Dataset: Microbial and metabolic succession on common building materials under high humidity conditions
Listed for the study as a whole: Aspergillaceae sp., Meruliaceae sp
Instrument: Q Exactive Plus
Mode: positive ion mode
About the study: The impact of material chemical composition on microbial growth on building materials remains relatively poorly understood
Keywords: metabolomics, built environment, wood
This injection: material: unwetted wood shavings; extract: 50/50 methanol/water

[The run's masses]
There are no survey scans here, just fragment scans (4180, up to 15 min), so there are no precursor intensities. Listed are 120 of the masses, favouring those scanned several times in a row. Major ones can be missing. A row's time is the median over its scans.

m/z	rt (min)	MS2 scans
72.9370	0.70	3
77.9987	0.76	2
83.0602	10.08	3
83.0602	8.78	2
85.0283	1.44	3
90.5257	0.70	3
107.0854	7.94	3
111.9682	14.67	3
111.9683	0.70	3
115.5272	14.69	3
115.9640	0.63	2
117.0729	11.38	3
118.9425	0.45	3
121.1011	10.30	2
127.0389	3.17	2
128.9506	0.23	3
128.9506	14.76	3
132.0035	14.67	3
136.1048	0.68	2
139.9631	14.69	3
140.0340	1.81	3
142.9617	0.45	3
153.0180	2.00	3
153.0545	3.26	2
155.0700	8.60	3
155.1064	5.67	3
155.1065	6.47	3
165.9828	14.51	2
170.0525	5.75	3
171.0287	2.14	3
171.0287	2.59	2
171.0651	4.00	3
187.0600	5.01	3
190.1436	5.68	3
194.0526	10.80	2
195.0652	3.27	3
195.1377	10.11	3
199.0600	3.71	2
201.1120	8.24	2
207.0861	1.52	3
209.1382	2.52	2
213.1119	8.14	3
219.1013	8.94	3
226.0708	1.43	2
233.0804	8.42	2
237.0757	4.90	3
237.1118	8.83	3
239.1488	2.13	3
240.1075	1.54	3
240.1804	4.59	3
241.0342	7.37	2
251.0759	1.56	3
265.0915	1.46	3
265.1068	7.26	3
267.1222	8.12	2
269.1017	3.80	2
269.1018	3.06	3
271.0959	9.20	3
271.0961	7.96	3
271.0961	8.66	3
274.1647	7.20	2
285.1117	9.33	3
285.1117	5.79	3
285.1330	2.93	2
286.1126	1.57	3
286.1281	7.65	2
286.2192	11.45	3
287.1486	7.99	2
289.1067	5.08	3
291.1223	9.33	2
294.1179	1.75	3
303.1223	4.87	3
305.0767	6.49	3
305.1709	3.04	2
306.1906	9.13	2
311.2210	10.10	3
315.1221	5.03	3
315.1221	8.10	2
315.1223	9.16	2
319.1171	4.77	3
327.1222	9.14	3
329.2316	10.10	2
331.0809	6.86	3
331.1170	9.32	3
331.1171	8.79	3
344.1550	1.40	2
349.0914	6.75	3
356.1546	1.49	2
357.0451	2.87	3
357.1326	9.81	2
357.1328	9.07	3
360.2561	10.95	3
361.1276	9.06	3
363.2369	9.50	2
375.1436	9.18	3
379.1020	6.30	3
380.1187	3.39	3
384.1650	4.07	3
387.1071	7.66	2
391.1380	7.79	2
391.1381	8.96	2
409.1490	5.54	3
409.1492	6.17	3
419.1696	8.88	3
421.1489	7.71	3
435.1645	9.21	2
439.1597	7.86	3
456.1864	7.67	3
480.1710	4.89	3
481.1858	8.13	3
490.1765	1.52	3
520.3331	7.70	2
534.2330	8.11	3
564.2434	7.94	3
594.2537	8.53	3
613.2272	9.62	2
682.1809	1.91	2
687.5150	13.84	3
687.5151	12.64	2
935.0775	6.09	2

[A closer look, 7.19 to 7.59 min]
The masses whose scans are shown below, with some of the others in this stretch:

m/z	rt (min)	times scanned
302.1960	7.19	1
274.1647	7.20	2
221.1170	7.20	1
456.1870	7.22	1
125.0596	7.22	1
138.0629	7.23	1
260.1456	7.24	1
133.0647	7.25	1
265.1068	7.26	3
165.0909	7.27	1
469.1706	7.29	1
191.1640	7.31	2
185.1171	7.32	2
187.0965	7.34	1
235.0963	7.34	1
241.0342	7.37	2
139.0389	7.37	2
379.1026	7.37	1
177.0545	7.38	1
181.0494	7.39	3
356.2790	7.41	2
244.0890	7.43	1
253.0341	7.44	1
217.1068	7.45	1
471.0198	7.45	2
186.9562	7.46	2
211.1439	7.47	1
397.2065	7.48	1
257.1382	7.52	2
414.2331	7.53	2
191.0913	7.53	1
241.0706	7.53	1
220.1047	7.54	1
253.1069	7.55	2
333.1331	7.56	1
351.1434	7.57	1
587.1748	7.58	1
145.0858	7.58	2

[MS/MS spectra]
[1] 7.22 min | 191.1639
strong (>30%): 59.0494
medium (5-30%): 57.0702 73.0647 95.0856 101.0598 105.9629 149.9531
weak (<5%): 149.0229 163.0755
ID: Likely formula C10H22O3 ([M+H]+, ion C10H23O3+). (p = 0.89). Class: Organooxygen compounds.
Ranked candidates for C10H22O3 [M+H]+: 1-(1-butoxypropan-2-yloxy)propan-2-ol, CCCCOCC(C)OCC(C)O: 0.20; 2-(2-butoxypropoxy)propan-1-ol, CCCCOC(C)COC(C)CO: 0.04; none of these: 0.76
Peaks: 101.0598 = C5H9O2+; 95.0856 = C7H11+; 73.0647 = C4H9O+ loss of C6H14O2; 59.0494 = C3H7O+ loss of C7H16O2; 57.0702 = C4H9+ loss of C6H14O3

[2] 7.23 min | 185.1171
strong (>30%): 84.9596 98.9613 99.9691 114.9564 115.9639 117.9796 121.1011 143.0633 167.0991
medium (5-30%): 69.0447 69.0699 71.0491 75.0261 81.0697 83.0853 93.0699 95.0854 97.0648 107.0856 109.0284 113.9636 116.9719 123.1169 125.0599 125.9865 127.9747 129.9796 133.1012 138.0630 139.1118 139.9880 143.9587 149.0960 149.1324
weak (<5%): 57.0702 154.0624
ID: Likely formula C10H16O3 ([M+H]+, ion C10H17O3+). Much of the strong signal is not assigned to this ion.

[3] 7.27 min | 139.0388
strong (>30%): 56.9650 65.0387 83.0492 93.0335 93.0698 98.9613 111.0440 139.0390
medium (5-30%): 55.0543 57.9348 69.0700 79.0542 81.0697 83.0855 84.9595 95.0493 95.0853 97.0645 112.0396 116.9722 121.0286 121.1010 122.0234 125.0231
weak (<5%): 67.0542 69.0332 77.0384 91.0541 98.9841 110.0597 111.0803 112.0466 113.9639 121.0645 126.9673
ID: The ion is C7H7O3+. May be an in-source fragment.

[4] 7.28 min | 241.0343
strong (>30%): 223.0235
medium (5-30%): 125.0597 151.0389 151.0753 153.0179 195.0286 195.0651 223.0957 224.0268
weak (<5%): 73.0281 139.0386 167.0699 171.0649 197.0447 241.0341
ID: Likely formula C10H8O7 ([M+H]+, ion C10H9O7+). (p = 0.84).
Peaks: 241.0341 = C10H9O7+ (precursor); 223.0235 = C10H7O6+ loss of H2O; 197.0447 = C9H9O5+ loss of CO2; 195.0286 = C9H7O5+ loss of CH2O2; 153.0179 = C7H5O4+ loss of C3H4O3; 151.0389 = C8H7O3+ loss of C2H2O4; 125.0597 = C7H9O2+ loss of C3O5

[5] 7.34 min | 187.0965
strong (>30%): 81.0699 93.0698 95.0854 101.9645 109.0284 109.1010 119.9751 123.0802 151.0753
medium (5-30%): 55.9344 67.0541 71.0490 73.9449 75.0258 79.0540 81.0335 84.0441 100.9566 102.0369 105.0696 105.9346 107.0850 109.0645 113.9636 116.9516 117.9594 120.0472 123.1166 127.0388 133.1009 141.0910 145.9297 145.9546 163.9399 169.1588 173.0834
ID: Likely formula C9H14O4 ([M+H]+, ion C9H15O4+). (p = 0.93).
Peaks: 151.0753 = C9H11O2+ loss of 2 H2O; 141.0910 = C8H13O2+ loss of CH2O2; 127.0388 = C6H7O3+ loss of C3H8O; 123.0802 = C8H11O+ loss of CH2O2 + H2O; 109.1010 = C8H13+ loss of CH2O4; 109.0645 = C7H9O+ loss of C2H6O3; 109.0284 = C6H5O2+; 107.0850 = C8H11+ loss of CH4O4; 105.0696 = C8H9+; 95.0854 = C7H11+ loss of C2H4O4; 93.0698 = C7H9+ loss of C2H6O4; 81.0699 = C6H9+ loss of C3H6O4; 81.0335 = C5H5O+ loss of C4H10O3; 79.0540 = C6H7+ loss of C3H8O4; 71.0490 = C4H7O+ loss of C5H8O3; 67.0541 = C5H7+ loss of C4H8O4

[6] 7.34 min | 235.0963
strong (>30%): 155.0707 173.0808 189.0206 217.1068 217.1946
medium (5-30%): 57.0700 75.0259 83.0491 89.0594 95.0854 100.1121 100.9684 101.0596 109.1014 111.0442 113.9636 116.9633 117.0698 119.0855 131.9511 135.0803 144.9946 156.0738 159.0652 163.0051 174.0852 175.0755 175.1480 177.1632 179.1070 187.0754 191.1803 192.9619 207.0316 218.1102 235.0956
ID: Likely formula C13H14O4 ([M+H]+, ion C13H15O4+).

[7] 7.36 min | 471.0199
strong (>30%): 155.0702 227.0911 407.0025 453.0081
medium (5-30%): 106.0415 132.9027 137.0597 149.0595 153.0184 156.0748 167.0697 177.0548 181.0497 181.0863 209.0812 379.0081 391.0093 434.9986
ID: Ion formula probably C21H11O13+.

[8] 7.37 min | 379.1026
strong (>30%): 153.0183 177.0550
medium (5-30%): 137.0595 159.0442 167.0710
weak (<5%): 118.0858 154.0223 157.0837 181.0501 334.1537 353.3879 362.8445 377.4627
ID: Ion formula probably C18H19O9+. (p = 0.73).
Peaks: 177.0550 = C10H9O3+; 167.0710 = C9H11O3+; 159.0442 = C10H7O2+; 153.0183 = C7H5O4+; 137.0595 = C8H9O2+

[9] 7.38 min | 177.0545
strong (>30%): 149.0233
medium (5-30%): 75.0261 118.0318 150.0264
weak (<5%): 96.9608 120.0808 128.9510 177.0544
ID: [M+H-H2O]+ of C10H10O4; probably Monoethyl phthalate, CCOC(=O)c1ccccc1C(=O)O or a near isomer. (p = 0.88).
Ranked candidates for C10H10O4 [M+H-H2O]+: Monoethyl phthalate, CCOC(=O)c1ccccc1C(=O)O: 0.37; none of these: 0.63
Peaks: 177.0544 = C10H9O3+ (precursor); 149.0233 = C8H5O3+ loss of C2H4

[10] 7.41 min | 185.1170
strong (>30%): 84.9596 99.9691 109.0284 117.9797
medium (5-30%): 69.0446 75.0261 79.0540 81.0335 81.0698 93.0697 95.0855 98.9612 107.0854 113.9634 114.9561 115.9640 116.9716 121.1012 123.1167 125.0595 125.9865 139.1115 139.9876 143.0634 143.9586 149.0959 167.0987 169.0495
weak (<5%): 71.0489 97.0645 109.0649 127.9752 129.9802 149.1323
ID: Ion formula probably C10H17O3+. This scan alone may not settle the call. Much of the strong signal is not assigned to this ion.

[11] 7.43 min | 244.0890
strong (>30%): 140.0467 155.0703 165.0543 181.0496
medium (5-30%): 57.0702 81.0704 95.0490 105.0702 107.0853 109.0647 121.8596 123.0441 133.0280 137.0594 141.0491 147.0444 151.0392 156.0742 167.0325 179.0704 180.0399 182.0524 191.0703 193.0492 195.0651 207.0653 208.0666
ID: Small ions: 105.0702 C8H9+.

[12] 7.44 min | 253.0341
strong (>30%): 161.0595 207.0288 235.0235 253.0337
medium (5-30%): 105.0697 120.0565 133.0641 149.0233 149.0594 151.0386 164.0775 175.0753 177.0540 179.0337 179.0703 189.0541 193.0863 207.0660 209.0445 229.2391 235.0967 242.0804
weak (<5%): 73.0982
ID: The ion is C11H9O7+. (p = 1.00).
Peaks: 253.0337 = C11H9O7+ (precursor); 235.0235 = C11H7O6+ loss of H2O; 209.0445 = C10H9O5+ loss of CO2; 207.0288 = C10H7O5+ loss of CH2O2; 179.0337 = C9H7O4+ loss of C2H2O3; 151.0386 = C8H7O3+ loss of C3H2O4; 149.0233 = C8H5O3+ loss of C3H4O4

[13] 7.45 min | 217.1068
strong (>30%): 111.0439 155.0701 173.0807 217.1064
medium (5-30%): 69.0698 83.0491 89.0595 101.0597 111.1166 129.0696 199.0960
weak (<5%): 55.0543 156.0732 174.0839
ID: [M+H]+ of C10H16O5; best candidate, uncertain: Lactone G (AA-DEG), O=C1CCCCC(=O)OCCOCCO1. (p = 0.61).
Ranked candidates for C10H16O5 [M+H]+: Lactone G (AA-DEG), O=C1CCCCC(=O)OCCOCCO1: 0.61; none of these: 0.39
Peaks: 217.1064 = C10H17O5+ (precursor); 199.0960 = C10H15O4+ loss of H2O; 173.0807 = C8H13O4+ loss of C2H4O; 155.0701 = C8H11O3+ loss of C2H6O2; 111.1166 = C8H15+ loss of C2H2O5; 111.0439 = C6H7O2+ loss of C4H10O3; 101.0597 = C5H9O2+ loss of C5H8O3; 89.0595 = C4H9O2+ loss of C6H8O3; 83.0491 = C5H7O+ loss of C5H10O4; 69.0698 = C5H9+ loss of C5H8O5; 55.0543 = C4H7+ loss of C6H10O5

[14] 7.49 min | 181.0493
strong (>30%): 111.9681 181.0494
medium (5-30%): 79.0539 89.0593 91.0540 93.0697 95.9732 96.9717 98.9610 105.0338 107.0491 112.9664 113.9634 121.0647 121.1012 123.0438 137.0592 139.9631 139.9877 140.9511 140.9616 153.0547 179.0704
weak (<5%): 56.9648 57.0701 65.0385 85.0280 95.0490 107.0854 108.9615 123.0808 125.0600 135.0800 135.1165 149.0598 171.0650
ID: Ion formula probably C9H9O4+. May be an in-source fragment.

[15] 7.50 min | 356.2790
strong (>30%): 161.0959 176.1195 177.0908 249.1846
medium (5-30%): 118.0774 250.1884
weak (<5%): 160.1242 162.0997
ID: Ion formula probably C20H38NO4+. (p = 0.78).
Peaks: 177.0908 = C11H13O2+; 176.1195 = C12H16O+•; 161.0959 = C11H13O+; 118.0774 = C9H10+•

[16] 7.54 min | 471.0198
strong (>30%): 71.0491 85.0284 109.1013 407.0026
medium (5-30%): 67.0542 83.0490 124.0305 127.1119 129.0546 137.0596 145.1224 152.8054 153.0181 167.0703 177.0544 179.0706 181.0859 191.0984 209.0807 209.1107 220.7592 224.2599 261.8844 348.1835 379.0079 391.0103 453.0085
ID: Ion formula probably C21H11O13+. This scan alone may not settle the call.

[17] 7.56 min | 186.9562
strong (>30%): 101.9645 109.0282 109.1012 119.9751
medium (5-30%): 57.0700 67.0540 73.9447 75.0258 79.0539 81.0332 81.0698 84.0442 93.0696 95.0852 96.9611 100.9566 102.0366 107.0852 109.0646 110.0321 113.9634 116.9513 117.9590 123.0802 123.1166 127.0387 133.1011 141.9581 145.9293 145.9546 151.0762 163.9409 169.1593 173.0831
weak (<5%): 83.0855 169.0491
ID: Reads as inorganic or metal-containing ion. (p = 0.80)

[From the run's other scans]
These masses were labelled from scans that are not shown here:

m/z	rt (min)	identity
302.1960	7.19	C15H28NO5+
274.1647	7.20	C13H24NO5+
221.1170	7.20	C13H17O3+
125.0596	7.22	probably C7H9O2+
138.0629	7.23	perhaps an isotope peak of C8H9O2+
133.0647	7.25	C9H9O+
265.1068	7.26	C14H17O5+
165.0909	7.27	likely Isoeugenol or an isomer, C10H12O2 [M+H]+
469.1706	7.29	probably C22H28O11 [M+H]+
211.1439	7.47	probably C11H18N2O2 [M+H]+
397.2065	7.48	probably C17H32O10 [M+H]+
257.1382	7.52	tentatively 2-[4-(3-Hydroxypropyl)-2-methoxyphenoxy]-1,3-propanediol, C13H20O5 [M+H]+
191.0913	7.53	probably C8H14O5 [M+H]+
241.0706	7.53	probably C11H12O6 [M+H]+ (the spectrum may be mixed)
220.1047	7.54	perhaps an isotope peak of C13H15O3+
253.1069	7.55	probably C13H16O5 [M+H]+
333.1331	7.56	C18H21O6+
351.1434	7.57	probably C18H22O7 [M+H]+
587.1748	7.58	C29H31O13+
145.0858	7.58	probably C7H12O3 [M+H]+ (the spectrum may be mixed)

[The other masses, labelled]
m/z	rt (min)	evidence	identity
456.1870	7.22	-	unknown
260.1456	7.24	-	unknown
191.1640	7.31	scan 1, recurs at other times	probably C10H22O3 [M+H]+ (perhaps background, or a peak's tail)
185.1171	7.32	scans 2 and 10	probably C10H16O3 [M+H]+ (the spectrum may be mixed)
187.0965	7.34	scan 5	probably C9H14O4 [M+H]+
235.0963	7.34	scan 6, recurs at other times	probably C13H14O4 [M+H]+ (perhaps background, or a peak's tail)
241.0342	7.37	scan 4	probably C10H8O7 [M+H]+
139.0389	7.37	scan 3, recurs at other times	probably C7H7O3+ (perhaps background, or a peak's tail)
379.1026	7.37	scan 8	tentatively C18H19O9+
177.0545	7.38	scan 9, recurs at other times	likely Monoethyl phthalate or an isomer, C10H10O4 [M+H-H2O]+, usually a lab contaminant (perhaps background, or a peak's tail)
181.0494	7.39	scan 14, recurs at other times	tentatively C9H9O4+ (perhaps background, or a peak's tail)
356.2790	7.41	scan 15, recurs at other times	tentatively C20H38NO4+ (perhaps background, or a peak's tail)
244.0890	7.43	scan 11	unknown
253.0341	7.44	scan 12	C11H9O7+
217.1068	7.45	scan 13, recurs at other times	tentatively Lactone G (AA-DEG), C10H16O5 [M+H]+, usually a lab contaminant (perhaps background, or a peak's tail)
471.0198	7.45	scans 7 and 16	tentatively C21H11O13+
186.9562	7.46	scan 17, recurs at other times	probably an inorganic or metal-containing ion (perhaps background, or a peak's tail)
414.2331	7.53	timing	probably [M+NH4]+ of the molecule that gives 397.2065 (C17H32O10)

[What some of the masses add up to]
- At 7.48 min, 2 masses probably come from one molecule, C17H32O10: 397.2065 [M+H]+ and 414.2331 [M+NH4]+.